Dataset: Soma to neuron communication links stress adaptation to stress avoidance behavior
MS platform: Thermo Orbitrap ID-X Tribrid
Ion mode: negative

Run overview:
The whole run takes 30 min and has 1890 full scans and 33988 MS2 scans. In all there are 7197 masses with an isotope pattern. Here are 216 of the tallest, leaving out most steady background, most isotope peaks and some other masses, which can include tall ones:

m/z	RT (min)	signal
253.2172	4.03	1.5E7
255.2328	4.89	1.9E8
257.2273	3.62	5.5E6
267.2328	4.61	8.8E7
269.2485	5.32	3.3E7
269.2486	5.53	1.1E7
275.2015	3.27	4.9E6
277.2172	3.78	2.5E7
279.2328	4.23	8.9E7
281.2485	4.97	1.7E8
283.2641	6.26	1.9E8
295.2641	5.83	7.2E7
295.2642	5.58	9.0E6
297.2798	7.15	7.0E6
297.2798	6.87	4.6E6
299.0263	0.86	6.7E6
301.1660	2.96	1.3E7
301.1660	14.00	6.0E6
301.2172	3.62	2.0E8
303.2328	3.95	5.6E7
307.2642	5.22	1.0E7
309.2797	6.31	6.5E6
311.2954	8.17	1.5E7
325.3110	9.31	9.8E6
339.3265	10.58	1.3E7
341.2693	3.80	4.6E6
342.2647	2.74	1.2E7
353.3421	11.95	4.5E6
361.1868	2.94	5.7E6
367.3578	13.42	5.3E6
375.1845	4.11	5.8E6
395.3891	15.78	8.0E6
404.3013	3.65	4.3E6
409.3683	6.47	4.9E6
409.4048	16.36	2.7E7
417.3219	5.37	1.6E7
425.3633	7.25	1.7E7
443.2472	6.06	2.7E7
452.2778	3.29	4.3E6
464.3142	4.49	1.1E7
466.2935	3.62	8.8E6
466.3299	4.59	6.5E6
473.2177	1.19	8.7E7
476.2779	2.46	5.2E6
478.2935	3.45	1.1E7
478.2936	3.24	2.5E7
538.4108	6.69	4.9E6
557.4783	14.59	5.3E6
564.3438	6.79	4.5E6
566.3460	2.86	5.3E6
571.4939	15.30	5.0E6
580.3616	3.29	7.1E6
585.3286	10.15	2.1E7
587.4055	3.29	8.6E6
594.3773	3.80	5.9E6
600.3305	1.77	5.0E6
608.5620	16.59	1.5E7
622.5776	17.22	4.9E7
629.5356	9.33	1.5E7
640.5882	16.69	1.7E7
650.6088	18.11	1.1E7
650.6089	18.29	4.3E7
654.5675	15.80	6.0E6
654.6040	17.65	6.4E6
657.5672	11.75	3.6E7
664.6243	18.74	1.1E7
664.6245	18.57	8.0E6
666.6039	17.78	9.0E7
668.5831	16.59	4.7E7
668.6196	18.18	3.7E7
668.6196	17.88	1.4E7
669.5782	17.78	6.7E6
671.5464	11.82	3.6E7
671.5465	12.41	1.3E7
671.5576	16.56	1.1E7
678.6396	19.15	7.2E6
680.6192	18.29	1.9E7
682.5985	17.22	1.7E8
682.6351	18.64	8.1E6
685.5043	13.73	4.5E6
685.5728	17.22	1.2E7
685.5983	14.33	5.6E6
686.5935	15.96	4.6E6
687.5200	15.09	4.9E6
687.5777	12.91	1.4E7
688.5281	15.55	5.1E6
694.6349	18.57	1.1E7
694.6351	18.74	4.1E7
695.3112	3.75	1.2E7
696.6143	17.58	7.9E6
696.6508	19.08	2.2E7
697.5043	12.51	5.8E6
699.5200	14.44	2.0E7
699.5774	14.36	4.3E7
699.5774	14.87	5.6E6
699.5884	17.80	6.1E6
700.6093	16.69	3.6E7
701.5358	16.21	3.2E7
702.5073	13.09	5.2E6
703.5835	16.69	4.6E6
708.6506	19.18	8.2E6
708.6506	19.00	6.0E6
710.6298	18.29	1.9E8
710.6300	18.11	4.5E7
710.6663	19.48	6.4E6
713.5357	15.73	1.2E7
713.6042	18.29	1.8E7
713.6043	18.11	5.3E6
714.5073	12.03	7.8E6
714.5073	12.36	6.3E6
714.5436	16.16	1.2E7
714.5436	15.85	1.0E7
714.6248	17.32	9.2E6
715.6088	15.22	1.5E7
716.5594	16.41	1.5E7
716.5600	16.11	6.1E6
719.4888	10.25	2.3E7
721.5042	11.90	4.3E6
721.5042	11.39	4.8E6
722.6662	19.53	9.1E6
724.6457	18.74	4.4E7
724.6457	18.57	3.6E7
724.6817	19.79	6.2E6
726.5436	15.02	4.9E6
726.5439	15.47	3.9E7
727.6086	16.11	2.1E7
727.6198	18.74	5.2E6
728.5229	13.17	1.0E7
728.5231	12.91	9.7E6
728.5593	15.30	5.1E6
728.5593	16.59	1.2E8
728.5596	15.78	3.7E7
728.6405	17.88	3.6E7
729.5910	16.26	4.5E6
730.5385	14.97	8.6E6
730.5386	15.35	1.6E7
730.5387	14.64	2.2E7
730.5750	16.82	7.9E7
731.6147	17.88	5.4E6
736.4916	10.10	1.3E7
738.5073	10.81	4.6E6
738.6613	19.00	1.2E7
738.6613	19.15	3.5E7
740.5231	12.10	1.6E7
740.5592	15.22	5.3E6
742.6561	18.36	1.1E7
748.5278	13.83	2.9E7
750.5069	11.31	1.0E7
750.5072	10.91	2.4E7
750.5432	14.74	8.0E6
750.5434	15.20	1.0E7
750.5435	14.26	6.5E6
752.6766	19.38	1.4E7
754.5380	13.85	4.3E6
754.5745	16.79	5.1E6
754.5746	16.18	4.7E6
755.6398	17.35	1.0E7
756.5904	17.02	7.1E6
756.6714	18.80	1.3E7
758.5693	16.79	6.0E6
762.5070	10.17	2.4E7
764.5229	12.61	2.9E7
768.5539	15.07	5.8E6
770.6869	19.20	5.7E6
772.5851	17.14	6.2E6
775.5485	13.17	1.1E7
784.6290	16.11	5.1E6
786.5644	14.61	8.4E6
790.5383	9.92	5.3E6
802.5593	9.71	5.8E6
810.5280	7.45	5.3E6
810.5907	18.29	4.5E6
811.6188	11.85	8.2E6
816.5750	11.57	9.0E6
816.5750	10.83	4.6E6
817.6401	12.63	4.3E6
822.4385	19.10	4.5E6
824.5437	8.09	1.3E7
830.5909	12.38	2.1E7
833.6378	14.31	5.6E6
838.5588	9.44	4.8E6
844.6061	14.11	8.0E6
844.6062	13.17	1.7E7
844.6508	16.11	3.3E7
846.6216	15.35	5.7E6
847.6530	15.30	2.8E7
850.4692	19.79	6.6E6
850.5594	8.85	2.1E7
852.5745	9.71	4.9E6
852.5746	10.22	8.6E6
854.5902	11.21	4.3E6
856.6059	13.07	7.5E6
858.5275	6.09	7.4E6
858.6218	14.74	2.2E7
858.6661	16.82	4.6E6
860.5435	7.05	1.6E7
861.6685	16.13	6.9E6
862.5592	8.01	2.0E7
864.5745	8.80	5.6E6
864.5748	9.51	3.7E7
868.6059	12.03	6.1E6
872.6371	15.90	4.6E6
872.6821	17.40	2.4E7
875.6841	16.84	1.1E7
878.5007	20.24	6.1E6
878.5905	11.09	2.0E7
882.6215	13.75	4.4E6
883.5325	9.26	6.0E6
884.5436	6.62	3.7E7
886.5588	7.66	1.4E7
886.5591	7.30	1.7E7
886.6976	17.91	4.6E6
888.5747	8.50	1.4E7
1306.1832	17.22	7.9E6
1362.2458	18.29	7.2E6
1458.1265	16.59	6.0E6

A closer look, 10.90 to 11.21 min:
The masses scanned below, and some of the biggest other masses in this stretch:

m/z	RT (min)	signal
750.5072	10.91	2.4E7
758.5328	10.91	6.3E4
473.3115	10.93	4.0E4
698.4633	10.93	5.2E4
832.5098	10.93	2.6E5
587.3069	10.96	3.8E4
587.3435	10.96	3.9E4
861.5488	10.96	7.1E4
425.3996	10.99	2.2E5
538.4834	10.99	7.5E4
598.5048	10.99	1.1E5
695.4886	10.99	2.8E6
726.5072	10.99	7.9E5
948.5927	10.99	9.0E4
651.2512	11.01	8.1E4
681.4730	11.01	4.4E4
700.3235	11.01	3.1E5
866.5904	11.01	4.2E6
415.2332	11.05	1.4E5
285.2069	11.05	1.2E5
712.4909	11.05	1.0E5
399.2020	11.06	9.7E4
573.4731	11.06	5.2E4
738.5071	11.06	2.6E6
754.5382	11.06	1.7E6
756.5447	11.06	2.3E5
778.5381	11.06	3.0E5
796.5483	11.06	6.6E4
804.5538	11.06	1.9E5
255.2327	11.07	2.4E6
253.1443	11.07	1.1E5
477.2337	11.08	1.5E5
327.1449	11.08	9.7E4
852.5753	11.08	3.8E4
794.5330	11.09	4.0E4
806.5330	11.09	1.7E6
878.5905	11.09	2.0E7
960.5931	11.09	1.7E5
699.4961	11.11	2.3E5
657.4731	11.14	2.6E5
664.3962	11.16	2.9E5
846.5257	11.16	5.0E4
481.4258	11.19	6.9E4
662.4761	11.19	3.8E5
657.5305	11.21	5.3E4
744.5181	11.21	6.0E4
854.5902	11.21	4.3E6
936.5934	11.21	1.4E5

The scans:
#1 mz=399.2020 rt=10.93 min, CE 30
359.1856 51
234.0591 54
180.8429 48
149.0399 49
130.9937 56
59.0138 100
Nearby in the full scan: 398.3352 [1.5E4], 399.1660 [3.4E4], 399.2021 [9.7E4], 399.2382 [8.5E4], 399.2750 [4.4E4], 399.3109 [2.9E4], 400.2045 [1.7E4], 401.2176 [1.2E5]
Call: Best ion formula, uncertain: C20H31O8-. This scan alone may not settle the call. Much of the strong signal is not assigned to this ion. The spectrum may be mixed.

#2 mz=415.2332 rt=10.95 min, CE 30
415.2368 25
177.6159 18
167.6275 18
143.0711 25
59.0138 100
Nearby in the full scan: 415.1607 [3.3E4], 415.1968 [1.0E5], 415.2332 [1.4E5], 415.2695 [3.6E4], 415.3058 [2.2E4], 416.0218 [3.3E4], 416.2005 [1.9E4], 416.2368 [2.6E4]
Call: Best ion formula, uncertain: C21H35O8-. The spectrum may be mixed.
Assigned peaks: 59.0138 = C2H3O2- | 143.0711 = C7H11O3- | 415.2368 = C21H35O8- (precursor)

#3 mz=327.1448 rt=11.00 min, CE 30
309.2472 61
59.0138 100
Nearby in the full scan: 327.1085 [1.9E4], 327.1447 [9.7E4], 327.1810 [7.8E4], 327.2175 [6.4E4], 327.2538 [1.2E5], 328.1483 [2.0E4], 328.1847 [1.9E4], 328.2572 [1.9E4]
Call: Composition C16H23O7-; not identified further. This scan alone may not settle the call. The spectrum may be mixed.
Assigned peaks: 59.0138 = C2H3O2-

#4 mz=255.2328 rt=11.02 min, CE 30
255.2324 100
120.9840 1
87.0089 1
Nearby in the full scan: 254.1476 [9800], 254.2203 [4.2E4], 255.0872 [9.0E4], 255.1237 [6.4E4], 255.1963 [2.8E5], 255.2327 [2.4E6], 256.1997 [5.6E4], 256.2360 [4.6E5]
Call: Best ion formula, uncertain: C16H31O2-. This scan alone may not settle the call.

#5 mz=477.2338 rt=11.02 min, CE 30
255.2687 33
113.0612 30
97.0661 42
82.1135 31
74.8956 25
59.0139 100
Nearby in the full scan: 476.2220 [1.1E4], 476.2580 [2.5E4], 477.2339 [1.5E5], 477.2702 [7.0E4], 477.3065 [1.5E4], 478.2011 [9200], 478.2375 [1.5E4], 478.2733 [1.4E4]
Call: Composition C22H37O11-; not identified further. This scan alone may not settle the call.
Assigned peaks: 59.0139 = C2H3O2- | 97.0661 = C6H9O- | 113.0612 = C6H9O2-

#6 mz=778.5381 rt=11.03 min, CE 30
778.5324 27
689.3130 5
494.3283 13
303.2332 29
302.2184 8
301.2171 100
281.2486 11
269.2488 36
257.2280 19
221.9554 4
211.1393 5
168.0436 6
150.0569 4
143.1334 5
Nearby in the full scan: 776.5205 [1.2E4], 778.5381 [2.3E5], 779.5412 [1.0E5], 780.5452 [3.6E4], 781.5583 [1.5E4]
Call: Ion C44H77NO8P-, likely [M-H]- of C44H78NO8P; structure open. Class: Glycerophospholipids.
Assigned peaks: 150.0569 = C8H8NO2- | 168.0436 = C4H11NO4P- | 257.2280 = C19H29- | 269.2488 = C17H33O2- | 281.2486 = C18H33O2- | 301.2171 = C20H29O2- | 303.2332 = C20H31O2- | 778.5324 = C44H77NO8P- (precursor)

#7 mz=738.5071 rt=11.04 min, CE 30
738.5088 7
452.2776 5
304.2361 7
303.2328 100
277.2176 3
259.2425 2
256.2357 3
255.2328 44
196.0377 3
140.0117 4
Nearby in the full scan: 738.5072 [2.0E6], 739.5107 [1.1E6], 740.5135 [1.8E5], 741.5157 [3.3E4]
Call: Level 3: PE 16:0_20:4 | C41H74NO8P | [M-H]-.
Assigned peaks: 140.0117 = C2H7NO4P- | 255.2328 = C16H31O2- | 303.2328 = C20H31O2- | 452.2776 = C21H43NO7P- | 738.5088 = C41H73NO8P- (precursor)

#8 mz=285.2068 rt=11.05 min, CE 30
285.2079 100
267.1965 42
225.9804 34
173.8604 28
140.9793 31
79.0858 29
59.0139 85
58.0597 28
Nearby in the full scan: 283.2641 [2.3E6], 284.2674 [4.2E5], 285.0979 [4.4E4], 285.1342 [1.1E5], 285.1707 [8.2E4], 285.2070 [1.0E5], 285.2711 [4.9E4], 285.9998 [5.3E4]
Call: Best ion formula, uncertain: C16H29O4-. The spectrum may be mixed.

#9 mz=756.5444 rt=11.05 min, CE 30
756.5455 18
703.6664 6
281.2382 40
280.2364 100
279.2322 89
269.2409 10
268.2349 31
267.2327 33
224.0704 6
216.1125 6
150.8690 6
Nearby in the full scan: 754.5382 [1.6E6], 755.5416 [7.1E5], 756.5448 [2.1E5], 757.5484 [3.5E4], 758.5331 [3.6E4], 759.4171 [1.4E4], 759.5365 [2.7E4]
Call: Best ion formula, uncertain: C42H77NO8P-. What was isolated is the M+2 isotope of that ion.

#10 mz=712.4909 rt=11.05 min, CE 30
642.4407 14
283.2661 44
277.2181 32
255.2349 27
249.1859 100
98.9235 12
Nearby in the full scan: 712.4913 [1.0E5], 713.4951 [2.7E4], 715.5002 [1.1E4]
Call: A weak lead: PE 34:3, C39H72NO8P, [M-H]-.
Assigned peaks: 249.1859 = C16H25O2- | 277.2181 = C18H29O2- | 642.4407 = C39H63O5P-•

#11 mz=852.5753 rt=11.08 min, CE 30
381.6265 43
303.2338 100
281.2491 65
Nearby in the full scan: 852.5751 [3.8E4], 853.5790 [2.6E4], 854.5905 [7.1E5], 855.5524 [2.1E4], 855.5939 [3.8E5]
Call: Ion C47H83NO10P-, likely [M+HCOO]- of C46H82NO8P; structure open.
Assigned peaks: 281.2491 = C18H33O2- | 303.2338 = C20H31O2-

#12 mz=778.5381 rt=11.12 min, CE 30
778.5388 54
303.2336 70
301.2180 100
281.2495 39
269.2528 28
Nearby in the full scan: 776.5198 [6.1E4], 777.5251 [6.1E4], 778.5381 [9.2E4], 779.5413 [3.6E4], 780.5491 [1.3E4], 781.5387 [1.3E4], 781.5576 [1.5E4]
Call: Ion C44H77NO8P-, likely [M-H]- of C44H78NO8P; structure open. Class: Glycerophospholipids.
Assigned peaks: 281.2495 = C18H33O2- | 301.2180 = C20H29O2- | 303.2336 = C20H31O2- | 778.5388 = C44H77NO8P- (precursor)

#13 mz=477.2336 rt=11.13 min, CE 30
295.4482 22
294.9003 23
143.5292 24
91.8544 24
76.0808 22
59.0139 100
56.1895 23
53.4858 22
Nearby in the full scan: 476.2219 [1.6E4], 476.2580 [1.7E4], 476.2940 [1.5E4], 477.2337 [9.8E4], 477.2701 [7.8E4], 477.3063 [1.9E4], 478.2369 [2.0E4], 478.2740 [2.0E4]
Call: Composition C22H37O11-; not identified further. Much of the strong signal is not assigned to this ion.

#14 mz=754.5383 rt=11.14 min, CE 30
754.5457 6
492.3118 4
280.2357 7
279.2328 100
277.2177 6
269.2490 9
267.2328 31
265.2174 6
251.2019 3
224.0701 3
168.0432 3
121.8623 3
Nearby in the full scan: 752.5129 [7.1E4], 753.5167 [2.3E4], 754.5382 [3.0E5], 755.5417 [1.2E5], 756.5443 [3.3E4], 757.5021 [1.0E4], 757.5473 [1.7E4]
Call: Ion C42H77NO8P-, likely [M-H]- of C42H78NO8P; structure open. Class: Glycerophospholipids.
Assigned peaks: 265.2174 = C17H29O2- | 267.2328 = C17H31O2- | 269.2490 = C17H33O2- | 277.2177 = C18H29O2- | 279.2328 = C18H31O2- | 754.5457 = C42H77NO8P- (precursor)

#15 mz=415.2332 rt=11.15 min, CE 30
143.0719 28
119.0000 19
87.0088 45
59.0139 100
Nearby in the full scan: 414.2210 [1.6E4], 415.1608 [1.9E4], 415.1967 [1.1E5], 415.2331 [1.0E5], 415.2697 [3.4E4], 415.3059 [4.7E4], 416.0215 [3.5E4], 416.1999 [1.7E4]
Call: Composition C21H35O8-; not identified further.
Assigned peaks: 59.0139 = C2H3O2- | 87.0088 = C3H3O3- | 143.0719 = C7H11O3-

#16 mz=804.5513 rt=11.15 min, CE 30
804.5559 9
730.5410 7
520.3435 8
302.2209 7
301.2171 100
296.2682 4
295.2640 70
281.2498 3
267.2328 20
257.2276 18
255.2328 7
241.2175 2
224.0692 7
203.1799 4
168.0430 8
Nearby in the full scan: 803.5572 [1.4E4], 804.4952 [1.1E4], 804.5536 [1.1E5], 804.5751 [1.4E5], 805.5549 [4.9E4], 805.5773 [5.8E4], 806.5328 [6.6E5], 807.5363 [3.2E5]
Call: Best ion formula, uncertain: C46H79NO8P-.
Assigned peaks: 168.0430 = C4H11NO4P- | 203.1799 = C15H23- | 224.0692 = C7H15NO5P- | 255.2328 = C16H31O2- | 257.2276 = C19H29- | 267.2328 = C17H31O2- | 295.2640 = C19H35O2- | 301.2171 = C20H29O2- | 804.5559 = C46H79NO8P- (precursor)

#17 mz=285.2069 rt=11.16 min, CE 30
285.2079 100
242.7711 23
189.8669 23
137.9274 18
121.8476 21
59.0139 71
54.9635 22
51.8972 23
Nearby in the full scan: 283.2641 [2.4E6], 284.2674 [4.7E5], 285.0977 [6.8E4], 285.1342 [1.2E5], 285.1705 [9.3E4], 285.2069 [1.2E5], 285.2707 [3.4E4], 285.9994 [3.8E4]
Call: Best ion formula, uncertain: C16H29O4-. The spectrum may be mixed.

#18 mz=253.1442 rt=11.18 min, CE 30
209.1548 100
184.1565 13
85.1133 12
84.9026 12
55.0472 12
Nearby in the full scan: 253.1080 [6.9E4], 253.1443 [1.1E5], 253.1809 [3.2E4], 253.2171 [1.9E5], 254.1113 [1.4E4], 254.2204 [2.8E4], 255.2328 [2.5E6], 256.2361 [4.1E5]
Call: Ion C14H21O4-, likely [M-H]- of C14H22O4; structure open. The spectrum may be mixed.
Assigned peaks: 209.1548 = C13H21O2- (loss of CO2)
Chance of each structure for C14H22O4 [M-H]-: 26% C=C1C(=O)OC(CCCCCCCC)C1C(=O)O | 74% not listed

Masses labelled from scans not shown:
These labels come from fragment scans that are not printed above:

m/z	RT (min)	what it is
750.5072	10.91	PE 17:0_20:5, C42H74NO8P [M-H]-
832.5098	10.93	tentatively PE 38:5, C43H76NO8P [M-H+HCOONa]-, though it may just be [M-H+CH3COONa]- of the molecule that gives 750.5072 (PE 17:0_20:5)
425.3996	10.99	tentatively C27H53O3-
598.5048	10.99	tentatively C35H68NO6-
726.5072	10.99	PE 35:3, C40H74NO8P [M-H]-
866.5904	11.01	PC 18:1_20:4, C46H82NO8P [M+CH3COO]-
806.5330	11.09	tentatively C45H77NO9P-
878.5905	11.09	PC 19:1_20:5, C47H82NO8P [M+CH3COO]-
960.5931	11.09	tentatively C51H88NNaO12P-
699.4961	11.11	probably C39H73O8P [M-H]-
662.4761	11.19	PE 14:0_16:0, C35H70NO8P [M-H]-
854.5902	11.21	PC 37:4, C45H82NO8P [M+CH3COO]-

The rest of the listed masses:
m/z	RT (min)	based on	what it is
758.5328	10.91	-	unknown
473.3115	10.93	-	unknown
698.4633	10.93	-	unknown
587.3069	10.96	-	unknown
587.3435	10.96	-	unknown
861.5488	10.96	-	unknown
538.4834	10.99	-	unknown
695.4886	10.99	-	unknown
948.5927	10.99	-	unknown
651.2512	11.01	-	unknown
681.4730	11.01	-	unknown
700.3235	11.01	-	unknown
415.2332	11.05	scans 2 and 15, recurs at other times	tentatively C21H35O8- (the spectrum may be mixed) (perhaps background, or a peak's tail)
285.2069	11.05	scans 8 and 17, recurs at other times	tentatively C16H29O4- (the spectrum may be mixed) (perhaps background, or a peak's tail)
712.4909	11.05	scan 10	tentatively PE 34:3, C39H72NO8P [M-H]-
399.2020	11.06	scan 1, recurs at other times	tentatively C20H31O8- (the spectrum may be mixed) (perhaps background, or a peak's tail)
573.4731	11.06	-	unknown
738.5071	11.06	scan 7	PE 16:0_20:4, C41H74NO8P [M-H]-
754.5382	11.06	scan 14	probably C42H78NO8P [M-H]-
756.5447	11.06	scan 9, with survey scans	probably an isotope peak of 754.5382
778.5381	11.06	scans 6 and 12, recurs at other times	probably C44H78NO8P [M-H]- (perhaps background, or a peak's tail)
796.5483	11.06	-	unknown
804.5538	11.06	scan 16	tentatively C46H79NO8P-
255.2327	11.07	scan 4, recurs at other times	tentatively C16H31O2- (perhaps background, or a peak's tail)
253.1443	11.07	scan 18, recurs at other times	probably C14H22O4 [M-H]- (the spectrum may be mixed) (perhaps background, or a peak's tail)
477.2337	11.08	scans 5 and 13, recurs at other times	probably C22H37O11- (perhaps background, or a peak's tail)
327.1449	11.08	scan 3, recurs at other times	probably C16H23O7- (the spectrum may be mixed) (perhaps background, or a peak's tail)
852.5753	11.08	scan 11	probably C46H82NO8P [M+HCOO]-
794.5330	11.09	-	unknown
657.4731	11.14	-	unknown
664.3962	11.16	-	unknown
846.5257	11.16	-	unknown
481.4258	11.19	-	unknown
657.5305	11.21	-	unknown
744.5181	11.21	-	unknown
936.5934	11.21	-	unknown